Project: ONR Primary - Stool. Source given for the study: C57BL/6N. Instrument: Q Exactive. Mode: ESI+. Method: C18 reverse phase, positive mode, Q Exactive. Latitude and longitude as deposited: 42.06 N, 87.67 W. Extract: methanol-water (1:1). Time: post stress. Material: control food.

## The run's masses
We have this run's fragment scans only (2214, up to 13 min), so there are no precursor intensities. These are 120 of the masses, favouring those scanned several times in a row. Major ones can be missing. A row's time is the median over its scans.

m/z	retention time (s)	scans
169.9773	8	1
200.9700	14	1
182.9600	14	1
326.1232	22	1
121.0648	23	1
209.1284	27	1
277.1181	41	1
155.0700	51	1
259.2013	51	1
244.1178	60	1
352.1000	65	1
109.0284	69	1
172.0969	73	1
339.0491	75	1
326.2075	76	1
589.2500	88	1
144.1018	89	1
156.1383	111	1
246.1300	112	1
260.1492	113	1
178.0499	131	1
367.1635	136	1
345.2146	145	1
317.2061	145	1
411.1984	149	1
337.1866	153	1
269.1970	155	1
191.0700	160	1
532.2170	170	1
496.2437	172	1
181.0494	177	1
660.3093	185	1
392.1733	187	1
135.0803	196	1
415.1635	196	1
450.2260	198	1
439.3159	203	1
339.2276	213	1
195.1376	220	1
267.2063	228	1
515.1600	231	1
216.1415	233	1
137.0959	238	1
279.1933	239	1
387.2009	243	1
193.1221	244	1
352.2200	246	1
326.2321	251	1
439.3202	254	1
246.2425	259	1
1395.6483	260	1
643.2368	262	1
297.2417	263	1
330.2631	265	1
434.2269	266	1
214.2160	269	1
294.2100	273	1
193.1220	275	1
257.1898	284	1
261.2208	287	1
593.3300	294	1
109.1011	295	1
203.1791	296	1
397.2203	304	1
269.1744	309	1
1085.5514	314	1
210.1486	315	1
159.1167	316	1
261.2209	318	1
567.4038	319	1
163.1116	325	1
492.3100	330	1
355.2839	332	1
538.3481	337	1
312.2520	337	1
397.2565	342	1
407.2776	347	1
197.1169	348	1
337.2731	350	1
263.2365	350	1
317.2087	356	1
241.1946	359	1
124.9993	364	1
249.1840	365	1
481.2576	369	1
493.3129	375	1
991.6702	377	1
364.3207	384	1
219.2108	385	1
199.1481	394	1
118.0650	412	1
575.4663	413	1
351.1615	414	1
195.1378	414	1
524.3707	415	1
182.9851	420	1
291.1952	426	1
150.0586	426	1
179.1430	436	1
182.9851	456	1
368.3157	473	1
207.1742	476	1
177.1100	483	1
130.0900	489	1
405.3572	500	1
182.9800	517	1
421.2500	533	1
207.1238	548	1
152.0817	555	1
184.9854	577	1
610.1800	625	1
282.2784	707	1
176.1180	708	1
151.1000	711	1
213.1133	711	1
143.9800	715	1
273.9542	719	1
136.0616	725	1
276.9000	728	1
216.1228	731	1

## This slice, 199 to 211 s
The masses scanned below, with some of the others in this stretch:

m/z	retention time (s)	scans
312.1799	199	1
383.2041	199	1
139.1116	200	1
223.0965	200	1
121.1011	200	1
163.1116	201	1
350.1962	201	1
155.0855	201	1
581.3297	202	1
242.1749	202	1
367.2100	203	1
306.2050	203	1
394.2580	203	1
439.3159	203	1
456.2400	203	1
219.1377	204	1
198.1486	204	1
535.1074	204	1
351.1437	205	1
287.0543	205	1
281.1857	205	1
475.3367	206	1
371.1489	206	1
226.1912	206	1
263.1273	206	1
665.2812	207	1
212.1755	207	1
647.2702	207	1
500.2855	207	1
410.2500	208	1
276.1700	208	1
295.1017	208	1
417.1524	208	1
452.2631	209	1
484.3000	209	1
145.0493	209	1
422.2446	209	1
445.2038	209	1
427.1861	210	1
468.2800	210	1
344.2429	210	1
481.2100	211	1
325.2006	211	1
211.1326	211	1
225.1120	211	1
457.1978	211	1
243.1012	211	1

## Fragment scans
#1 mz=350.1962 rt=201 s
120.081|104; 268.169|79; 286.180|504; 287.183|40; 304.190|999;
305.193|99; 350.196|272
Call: Likely formula C19H27NO5 ([M+H]+, ion C19H28NO5+). Class: Carboxylic acids and derivatives.
Assigned peaks:
- 120.081 C8H10N+
- 268.169 C18H22NO+
- 286.180 C18H24NO2+
- 304.190 C18H26NO3+
- 350.196 C19H28NO5+ (precursor)

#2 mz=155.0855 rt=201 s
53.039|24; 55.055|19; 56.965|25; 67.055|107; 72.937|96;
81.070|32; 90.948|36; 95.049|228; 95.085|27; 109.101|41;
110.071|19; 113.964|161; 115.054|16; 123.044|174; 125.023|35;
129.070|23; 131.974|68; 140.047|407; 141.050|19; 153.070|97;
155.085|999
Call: Ion formula probably C12H11+. The call may need more than this one scan.

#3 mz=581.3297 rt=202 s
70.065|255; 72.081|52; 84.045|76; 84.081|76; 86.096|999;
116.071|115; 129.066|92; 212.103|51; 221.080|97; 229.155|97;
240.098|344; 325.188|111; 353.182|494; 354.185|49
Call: Likely formula C27H44N6O8 ([M+H]+, ion C27H45N6O8+). Class: Polypeptides.
Assigned peaks:
- 70.065 C4H8N+
- 72.081 C4H10N+
- 84.045 C4H6NO+
- 84.081 C5H10N+
- 86.096 C5H12N+
- 116.071 C5H10NO2+
- 129.066 C5H9N2O2+
- 212.103 C9H14N3O3+
- 221.080 C12H13O4+
- 229.155 C11H21N2O3+
- 240.098 C10H14N3O4+
- 325.188 C15H25N4O4+
- 353.182 C16H25N4O5+

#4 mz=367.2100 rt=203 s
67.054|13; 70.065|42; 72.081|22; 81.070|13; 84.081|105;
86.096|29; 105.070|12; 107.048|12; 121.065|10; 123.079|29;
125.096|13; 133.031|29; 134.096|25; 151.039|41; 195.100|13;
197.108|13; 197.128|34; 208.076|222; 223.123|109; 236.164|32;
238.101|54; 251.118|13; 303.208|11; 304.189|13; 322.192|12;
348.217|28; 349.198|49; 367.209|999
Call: By mass alone: 134.096 C9H12N+, 105.070 C8H9+, 86.096 C5H12N+, 84.081 C5H10N+, 81.070 C6H9+, 72.081 C4H10N+, 70.065 C4H8N+, 67.054 C5H7+. Often a marker: 84.081 (lysine or pipecolate immonium), 70.065 (proline immonium); isomers are possible. No formula scored well. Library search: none.

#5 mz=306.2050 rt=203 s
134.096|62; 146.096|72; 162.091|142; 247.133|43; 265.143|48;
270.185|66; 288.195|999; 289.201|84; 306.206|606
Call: The ion is C18H28NO3+.
Assigned peaks:
- 134.096 C9H12N+
- 146.096 C10H12N+
- 162.091 C10H12NO+
- 247.133 C15H19O3+
- 270.185 C18H24NO+
- 288.195 C18H26NO2+
- 306.206 C18H28NO3+ (precursor)

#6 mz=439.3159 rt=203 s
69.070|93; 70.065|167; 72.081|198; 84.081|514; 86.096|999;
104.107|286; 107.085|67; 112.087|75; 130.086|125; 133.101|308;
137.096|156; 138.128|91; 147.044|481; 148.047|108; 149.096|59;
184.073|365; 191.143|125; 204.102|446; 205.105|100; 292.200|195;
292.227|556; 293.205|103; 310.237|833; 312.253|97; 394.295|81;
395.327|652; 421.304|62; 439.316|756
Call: Formula only (level 4): C24H42N2O5, [M+H]+.
Assigned peaks:
- 69.070 C5H9+
- 70.065 C4H8N+
- 72.081 C4H10N+
- 84.081 C5H10N+
- 86.096 C5H12N+
- 104.107 C5H14NO+
- 107.085 C8H11+
- 130.086 C6H12NO2+
- 133.101 C10H13+
- 137.096 C9H13O+
- 138.128 C9H16N+
- 147.044 C9H7O2+
- 149.096 C10H13O+
- 191.143 C13H19O+
- 204.102 C12H14NO2+
- 292.227 C18H30NO2+
- 310.237 C18H32NO3+
- 312.253 C18H34NO3+
- 394.295 C23H40NO4+
- 395.327 C23H43N2O3+
- 421.304 C24H41N2O4+
- 439.316 C24H43N2O5+ (precursor)

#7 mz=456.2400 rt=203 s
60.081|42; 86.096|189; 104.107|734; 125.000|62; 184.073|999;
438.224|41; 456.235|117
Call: By mass alone: 104.107 C5H14NO+, 86.096 C5H12N+. Often a marker: 104.107 (choline); isomers are possible. No formula scored well. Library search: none.

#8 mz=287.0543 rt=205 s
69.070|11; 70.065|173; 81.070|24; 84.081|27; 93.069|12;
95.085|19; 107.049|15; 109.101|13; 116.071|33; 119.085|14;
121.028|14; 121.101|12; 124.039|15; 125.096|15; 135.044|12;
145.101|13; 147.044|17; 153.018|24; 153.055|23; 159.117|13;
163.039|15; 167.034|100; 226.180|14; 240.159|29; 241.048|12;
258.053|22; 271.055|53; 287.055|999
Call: By mass alone: 153.055 C8H9O3+, 124.039 C6H6NO2+, 119.085 C9H11+, 116.071 C5H10NO2+, 84.081 C5H10N+, 81.070 C6H9+, 70.065 C4H8N+, 69.070 C5H9+. Often a marker: 84.081 (lysine or pipecolate immonium), 70.065 (proline immonium); isomers are possible. No formula scored well. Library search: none.

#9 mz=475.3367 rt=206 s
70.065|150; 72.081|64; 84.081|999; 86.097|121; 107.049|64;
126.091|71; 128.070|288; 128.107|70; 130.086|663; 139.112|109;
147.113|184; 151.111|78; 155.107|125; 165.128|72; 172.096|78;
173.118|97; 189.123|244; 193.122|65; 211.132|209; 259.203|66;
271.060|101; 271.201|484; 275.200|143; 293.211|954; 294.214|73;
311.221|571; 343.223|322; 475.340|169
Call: Ion formula probably C24H47N2O7+.
Assigned peaks:
- 70.065 C4H8N+
- 72.081 C4H10N+
- 84.081 C5H10N+
- 86.097 C5H12N+
- 107.049 C7H7O+
- 126.091 C7H12NO+
- 128.070 C6H10NO2+
- 128.107 C7H14NO+
- 130.086 C6H12NO2+
- 139.112 C9H15O+
- 147.113 C6H15N2O2+
- 151.111 C10H15O+
- 155.107 C9H15O2+
- 165.128 C11H17O+
- 172.096 C8H14NO3+
- 173.118 C9H17O3+
- 189.123 C8H17N2O3+
- 193.122 C12H17O2+
- 259.203 C13H27N2O3+
- 271.201 C14H27N2O3+
- 311.221 C18H31O4+
- 343.223 C17H31N2O5+
- 475.340 C24H47N2O7+ (precursor)

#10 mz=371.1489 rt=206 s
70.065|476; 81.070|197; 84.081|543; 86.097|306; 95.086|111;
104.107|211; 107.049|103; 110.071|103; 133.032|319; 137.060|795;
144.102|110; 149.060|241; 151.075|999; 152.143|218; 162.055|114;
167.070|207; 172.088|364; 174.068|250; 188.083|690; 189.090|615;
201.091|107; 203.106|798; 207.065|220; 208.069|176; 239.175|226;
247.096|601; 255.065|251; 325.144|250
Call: Neutral losses: CH2O2 to 325.144. By mass alone: 152.143 C10H18N+, 144.102 C7H14NO2+, 110.071 C5H8N3+, 107.049 C7H7O+, 104.107 C5H14NO+, 95.086 C7H11+, 86.097 C5H12N+, 84.081 C5H10N+, 81.070 C6H9+, 70.065 C4H8N+. Often a marker: 104.107 (choline), 86.097 (leucine or isoleucine immonium), 84.081 (lysine or pipecolate immonium); isomers are possible. Ranked ion formulas (unconfirmed): C14H23N6O4S+, score 0.36. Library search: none.

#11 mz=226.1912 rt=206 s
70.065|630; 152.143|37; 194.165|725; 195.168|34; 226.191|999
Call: Likely formula C12H23N3O ([M+H]+, ion C12H24N3O+).
Assigned peaks:
- 70.065 C4H8N+
- 152.143 C10H18N+
- 194.165 C11H20N3+
- 226.191 C12H24N3O+ (precursor)

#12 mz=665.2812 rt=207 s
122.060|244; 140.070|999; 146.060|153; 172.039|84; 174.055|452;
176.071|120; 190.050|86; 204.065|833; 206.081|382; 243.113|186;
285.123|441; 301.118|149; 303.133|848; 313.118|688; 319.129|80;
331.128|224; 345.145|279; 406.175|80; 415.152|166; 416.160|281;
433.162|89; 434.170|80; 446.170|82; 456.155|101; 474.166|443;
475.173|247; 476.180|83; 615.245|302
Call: Ion formula probably C34H41N4O10+.
Assigned peaks:
- 122.060 C7H8NO+
- 140.070 C7H10NO2+
- 146.060 C9H8NO+
- 172.039 C10H6NO2+
- 174.055 C10H8NO2+
- 176.071 C10H10NO2+
- 190.050 C10H8NO3+
- 204.065 C11H10NO3+
- 206.081 C11H12NO3+
- 243.113 C14H15N2O2+
- 285.123 C16H17N2O3+
- 301.118 C16H17N2O4+
- 303.133 C16H19N2O4+
- 313.118 C17H17N2O4+
- 319.129 C16H19N2O5+
- 331.128 C17H19N2O5+
- 345.145 C18H21N2O5+
- 406.175 C23H24N3O4+
- 416.160 C24H22N3O4+
- 434.170 C24H24N3O5+
- 446.170 C25H24N3O5+
- 456.155 C26H22N3O5+
- 474.166 C26H24N3O6+
- 475.173 C23H27N2O9+
- 476.180 C26H26N3O6+
- 615.245 C33H35N4O8+

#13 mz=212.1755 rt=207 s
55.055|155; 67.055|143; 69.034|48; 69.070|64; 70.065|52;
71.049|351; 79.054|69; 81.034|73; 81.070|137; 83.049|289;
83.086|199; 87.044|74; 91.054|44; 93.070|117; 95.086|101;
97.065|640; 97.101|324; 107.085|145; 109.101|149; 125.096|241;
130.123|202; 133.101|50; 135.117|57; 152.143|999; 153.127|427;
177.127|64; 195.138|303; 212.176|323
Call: Ion formula probably C11H22N3O+.
Assigned peaks:
- 55.055 C4H7+
- 67.055 C5H7+
- 69.034 C4H5O+
- 69.070 C5H9+
- 70.065 C4H8N+
- 71.049 C4H7O+
- 79.054 C6H7+
- 81.034 C5H5O+
- 81.070 C6H9+
- 83.049 C5H7O+
- 83.086 C6H11+
- 91.054 C7H7+
- 93.070 C7H9+
- 95.086 C7H11+
- 97.065 C6H9O+
- 97.101 C7H13+
- 107.085 C8H11+
- 109.101 C8H13+
- 125.096 C8H13O+
- 130.123 C7H16NO+
- 133.101 C10H13+
- 135.117 C10H15+
- 152.143 C10H18N+
- 153.127 C10H17O+
- 212.176 C11H22N3O+ (precursor)

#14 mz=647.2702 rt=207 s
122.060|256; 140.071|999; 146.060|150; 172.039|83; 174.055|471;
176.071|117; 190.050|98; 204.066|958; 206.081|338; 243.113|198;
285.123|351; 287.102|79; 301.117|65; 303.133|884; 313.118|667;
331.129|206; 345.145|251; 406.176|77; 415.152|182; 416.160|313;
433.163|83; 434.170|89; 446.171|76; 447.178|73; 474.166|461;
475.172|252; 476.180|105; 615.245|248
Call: Likely formula C34H38N4O9 ([M+H]+, ion C34H39N4O9+). Class: Tetrapyrroles and derivatives.
Assigned peaks:
- 122.060 C7H8NO+
- 140.071 C7H10NO2+
- 146.060 C9H8NO+
- 172.039 C10H6NO2+
- 174.055 C10H8NO2+
- 176.071 C10H10NO2+
- 190.050 C10H8NO3+
- 204.066 C11H10NO3+
- 206.081 C11H12NO3+
- 243.113 C14H15N2O2+
- 285.123 C16H17N2O3+
- 287.102 C15H15N2O4+
- 301.117 C16H17N2O4+
- 303.133 C16H19N2O4+
- 313.118 C17H17N2O4+
- 331.129 C17H19N2O5+
- 345.145 C18H21N2O5+
- 406.176 C23H24N3O4+
- 416.160 C24H22N3O4+
- 434.170 C24H24N3O5+
- 446.171 C25H24N3O5+
- 447.178 C22H27N2O8+
- 474.166 C26H24N3O6+
- 475.172 C23H27N2O9+
- 476.180 C26H26N3O6+
- 615.245 C33H35N4O8+
Candidates for C34H38N4O9 [M+H]+, with the chance of each:
- COC(=O)C1C(=O)c2c([nH]c(Cc3[nH]c(C=O)c(C)c3CCO)c2C)C1c1[nH]c(C=C2NC(=O)C(CO)=C2C)c(C)c1CCC(=O)O (in silico): 0.15
- not listed: 0.85

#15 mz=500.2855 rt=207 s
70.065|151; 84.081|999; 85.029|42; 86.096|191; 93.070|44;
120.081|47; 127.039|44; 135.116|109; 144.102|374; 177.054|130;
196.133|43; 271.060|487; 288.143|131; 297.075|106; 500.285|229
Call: Ranked ion formulas (unconfirmed): C25H42NO9+, score 0.77. Assuming C25H42NO9+: fragments: 288.143 C13H22NO6+, 271.060 C15H11O5+, 196.133 C11H18NO2+, 177.054 C10H9O3+, 135.116 C10H15+, 127.039 C6H7O3+, 93.070 C7H9+, 85.029 C4H5O2+. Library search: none.

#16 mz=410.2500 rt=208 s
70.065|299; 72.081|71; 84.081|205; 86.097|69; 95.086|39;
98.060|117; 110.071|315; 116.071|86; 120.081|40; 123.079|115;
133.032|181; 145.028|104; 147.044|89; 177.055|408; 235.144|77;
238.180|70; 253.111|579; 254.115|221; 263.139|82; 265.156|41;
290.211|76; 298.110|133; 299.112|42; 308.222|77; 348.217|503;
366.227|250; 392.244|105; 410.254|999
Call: By mass alone: 120.081 C8H10N+, 116.071 C5H10NO2+, 110.071 C5H8N3+, 98.060 C5H8NO+, 95.086 C7H11+, 86.097 C5H12N+, 84.081 C5H10N+, 72.081 C4H10N+, 70.065 C4H8N+. Often a marker: 110.071 (histidine immonium), 84.081 (lysine or pipecolate immonium), 70.065 (proline immonium); isomers are possible. No formula scored well. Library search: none.

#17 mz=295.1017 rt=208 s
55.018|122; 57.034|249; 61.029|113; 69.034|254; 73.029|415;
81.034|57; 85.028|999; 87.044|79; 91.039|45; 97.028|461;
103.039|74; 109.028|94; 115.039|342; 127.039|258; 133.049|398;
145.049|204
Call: The ion is C11H19O9+.
Assigned peaks:
- 55.018 C3H3O+
- 57.034 C3H5O+
- 61.029 C2H5O2+
- 69.034 C4H5O+
- 73.029 C3H5O2+
- 81.034 C5H5O+
- 85.028 C4H5O2+
- 87.044 C4H7O2+
- 91.039 C3H7O3+
- 97.028 C5H5O2+
- 103.039 C4H7O3+
- 109.028 C6H5O2+
- 115.039 C5H7O3+
- 127.039 C6H7O3+
- 133.049 C5H9O4+
- 145.049 C6H9O4+

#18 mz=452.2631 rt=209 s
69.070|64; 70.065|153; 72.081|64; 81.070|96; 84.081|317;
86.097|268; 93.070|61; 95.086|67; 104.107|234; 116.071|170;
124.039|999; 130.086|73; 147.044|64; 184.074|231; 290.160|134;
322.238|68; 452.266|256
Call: Ranked ion formulas (unconfirmed): C24H38NO7+, score 0.74. Assuming C24H38NO7+: fragments: 322.238 C19H32NO3+, 290.160 C13H24NO6+, 147.044 C9H7O2+, 95.086 C7H11+, 93.070 C7H9+, 81.070 C6H9+, 69.070 C5H9+. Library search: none.

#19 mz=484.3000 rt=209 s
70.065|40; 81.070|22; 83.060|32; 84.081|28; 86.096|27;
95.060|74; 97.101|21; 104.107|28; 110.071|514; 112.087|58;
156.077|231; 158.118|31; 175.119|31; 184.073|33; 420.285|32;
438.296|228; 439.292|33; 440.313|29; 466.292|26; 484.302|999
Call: Likely formula C24H41N3O7 ([M+H]+, ion C24H42N3O7+). Class: Carboxylic acids and derivatives.
Assigned peaks:
- 70.065 C4H8N+
- 81.070 C6H9+
- 83.060 C4H7N2+
- 84.081 C5H10N+
- 86.096 C5H12N+
- 95.060 C5H7N2+
- 97.101 C7H13+
- 104.107 C5H14NO+
- 110.071 C5H8N3+
- 112.087 C5H10N3+
- 156.077 C6H10N3O2+
- 158.118 C8H16NO2+
- 420.285 C23H38N3O4+
- 438.296 C23H40N3O5+
- 440.313 C23H42N3O5+
- 466.292 C24H40N3O6+
- 484.302 C24H42N3O7+ (precursor)

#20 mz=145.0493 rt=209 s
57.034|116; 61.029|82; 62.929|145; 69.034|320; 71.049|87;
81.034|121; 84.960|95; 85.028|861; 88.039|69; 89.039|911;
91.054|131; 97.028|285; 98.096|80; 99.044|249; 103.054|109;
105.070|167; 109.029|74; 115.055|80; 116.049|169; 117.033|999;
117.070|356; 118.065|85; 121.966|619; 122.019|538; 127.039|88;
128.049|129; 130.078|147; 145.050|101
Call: Ion formula probably C6H9O4+. This scan alone may not settle the call.

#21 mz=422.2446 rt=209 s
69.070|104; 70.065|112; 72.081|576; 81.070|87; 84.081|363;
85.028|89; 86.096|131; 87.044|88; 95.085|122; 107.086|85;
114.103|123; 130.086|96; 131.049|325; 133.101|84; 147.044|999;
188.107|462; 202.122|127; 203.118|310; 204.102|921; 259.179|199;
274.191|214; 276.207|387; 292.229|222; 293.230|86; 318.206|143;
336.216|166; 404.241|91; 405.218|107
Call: Neutral losses: NH3 to 405.218. By mass alone: 133.101 C10H13+, 130.086 C6H12NO2+, 114.103 C5H12N3+, 107.086 C8H11+, 95.085 C7H11+, 87.044 C4H7O2+, 86.096 C5H12N+, 85.028 C4H5O2+, 84.081 C5H10N+, 81.070 C6H9+, 72.081 C4H10N+, 70.065 C4H8N+, 69.070 C5H9+. Often a marker: 84.081 (lysine or pipecolate immonium); isomers are possible. Ranked ion formulas (unconfirmed): C25H32N3O3+, score 0.29. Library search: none.

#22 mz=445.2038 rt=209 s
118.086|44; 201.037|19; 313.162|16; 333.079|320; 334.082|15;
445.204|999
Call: [M+Na]+ of C19H34O10; a weak lead is 1-Octen-3-yl primeveroside, C=CC(CCCCC)OC1OC(COC2OCC(O)C(O)C2O)C(O)C(O)C1O or something close to it. Class: Fatty Acyls.
Assigned peaks:
- 201.037 C6H10NaO6+
- 313.162 C14H26NaO6+
- 333.079 C11H18NaO10+
- 445.204 C19H34NaO10+ (precursor)
Candidates for C19H34O10 [M+Na]+, with the chance of each:
- 1-Octen-3-yl primeveroside, C=CC(CCCCC)OC1OC(COC2OCC(O)C(O)C2O)C(O)C(O)C1O: 0.33
- not listed: 0.67

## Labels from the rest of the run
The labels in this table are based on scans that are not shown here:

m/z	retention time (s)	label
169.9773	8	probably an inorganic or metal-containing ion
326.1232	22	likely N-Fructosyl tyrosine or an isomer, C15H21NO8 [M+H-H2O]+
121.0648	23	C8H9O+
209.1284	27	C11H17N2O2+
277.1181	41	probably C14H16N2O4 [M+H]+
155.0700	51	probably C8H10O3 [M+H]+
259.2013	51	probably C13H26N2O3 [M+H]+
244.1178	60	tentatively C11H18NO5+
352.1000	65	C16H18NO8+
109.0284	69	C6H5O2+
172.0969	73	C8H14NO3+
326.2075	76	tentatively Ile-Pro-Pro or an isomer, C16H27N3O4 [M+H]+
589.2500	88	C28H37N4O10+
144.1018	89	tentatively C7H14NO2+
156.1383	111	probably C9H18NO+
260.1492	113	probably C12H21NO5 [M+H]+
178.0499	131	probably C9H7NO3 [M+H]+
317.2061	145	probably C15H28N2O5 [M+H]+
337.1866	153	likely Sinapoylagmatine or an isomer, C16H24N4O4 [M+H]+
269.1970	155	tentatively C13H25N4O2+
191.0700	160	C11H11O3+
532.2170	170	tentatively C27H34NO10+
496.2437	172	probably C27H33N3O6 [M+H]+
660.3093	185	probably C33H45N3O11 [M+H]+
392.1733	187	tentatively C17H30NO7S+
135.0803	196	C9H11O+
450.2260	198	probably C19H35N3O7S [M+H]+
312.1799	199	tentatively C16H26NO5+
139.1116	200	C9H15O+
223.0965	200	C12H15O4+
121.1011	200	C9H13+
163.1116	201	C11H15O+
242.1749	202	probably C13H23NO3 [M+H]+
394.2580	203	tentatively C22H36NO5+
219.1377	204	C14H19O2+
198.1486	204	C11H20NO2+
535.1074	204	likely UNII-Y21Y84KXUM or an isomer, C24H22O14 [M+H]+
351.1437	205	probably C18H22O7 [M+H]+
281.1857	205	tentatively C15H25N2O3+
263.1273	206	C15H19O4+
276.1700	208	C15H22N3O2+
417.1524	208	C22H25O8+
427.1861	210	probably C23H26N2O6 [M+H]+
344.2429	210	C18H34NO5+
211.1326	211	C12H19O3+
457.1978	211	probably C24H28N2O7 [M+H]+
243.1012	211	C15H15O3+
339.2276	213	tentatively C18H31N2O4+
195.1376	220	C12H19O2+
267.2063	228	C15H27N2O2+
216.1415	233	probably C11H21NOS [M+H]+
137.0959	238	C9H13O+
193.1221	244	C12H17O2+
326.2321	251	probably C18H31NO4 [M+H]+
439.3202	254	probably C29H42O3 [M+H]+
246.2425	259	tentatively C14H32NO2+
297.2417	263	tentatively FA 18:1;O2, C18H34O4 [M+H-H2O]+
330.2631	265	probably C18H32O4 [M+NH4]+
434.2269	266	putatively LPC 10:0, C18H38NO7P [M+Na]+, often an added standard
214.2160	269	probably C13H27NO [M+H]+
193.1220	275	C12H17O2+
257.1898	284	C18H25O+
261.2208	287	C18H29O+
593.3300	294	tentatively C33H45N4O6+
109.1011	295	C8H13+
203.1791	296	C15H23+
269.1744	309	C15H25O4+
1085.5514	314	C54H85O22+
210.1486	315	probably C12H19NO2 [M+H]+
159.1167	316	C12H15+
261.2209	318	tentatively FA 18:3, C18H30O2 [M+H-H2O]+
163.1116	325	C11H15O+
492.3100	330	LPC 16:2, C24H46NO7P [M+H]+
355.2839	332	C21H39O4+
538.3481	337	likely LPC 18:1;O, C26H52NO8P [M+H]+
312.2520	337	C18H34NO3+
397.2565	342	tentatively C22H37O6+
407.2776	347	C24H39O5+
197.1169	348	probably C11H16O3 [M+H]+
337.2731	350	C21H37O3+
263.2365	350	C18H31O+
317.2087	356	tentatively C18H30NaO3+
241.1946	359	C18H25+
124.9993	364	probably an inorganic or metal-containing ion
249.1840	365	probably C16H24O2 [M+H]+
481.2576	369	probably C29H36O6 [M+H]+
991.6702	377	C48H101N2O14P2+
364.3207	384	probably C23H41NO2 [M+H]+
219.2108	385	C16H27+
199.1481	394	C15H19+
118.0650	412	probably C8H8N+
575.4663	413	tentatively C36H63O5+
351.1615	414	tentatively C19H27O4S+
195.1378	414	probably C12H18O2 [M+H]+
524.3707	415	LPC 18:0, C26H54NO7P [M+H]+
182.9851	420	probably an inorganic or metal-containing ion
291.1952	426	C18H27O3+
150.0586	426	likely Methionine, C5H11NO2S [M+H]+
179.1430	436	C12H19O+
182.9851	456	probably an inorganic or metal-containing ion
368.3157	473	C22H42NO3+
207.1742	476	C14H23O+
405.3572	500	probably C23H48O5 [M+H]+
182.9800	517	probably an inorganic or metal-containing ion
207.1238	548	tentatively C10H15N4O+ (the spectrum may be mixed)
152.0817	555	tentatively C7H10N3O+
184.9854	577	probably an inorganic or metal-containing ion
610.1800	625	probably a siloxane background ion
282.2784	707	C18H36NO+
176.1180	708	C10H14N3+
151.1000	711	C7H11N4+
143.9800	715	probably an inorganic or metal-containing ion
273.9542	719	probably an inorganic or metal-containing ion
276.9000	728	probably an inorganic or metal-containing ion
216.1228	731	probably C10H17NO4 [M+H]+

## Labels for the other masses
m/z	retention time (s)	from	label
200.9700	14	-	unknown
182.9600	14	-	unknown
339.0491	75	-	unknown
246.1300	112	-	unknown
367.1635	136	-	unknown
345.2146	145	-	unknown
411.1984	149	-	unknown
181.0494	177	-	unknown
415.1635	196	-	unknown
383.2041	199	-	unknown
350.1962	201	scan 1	probably C19H27NO5 [M+H]+
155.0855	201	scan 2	tentatively C12H11+
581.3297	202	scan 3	probably C27H44N6O8 [M+H]+
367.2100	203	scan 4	unknown
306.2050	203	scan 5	C18H28NO3+
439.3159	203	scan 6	probably C24H42N2O5 [M+H]+
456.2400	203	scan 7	unknown
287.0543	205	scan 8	unknown
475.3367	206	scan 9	tentatively C24H47N2O7+
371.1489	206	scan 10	unknown
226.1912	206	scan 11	probably C12H23N3O [M+H]+
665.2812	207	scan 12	tentatively C34H41N4O10+
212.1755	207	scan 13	tentatively C11H22N3O+
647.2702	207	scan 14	probably C34H38N4O9 [M+H]+
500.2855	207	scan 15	unknown
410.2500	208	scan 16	unknown
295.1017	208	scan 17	C11H19O9+
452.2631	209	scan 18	unknown
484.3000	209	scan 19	probably C24H41N3O7 [M+H]+
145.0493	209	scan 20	tentatively C6H9O4+
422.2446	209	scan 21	unknown
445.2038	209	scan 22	tentatively 1-Octen-3-yl primeveroside or an isomer, C19H34O10 [M+Na]+
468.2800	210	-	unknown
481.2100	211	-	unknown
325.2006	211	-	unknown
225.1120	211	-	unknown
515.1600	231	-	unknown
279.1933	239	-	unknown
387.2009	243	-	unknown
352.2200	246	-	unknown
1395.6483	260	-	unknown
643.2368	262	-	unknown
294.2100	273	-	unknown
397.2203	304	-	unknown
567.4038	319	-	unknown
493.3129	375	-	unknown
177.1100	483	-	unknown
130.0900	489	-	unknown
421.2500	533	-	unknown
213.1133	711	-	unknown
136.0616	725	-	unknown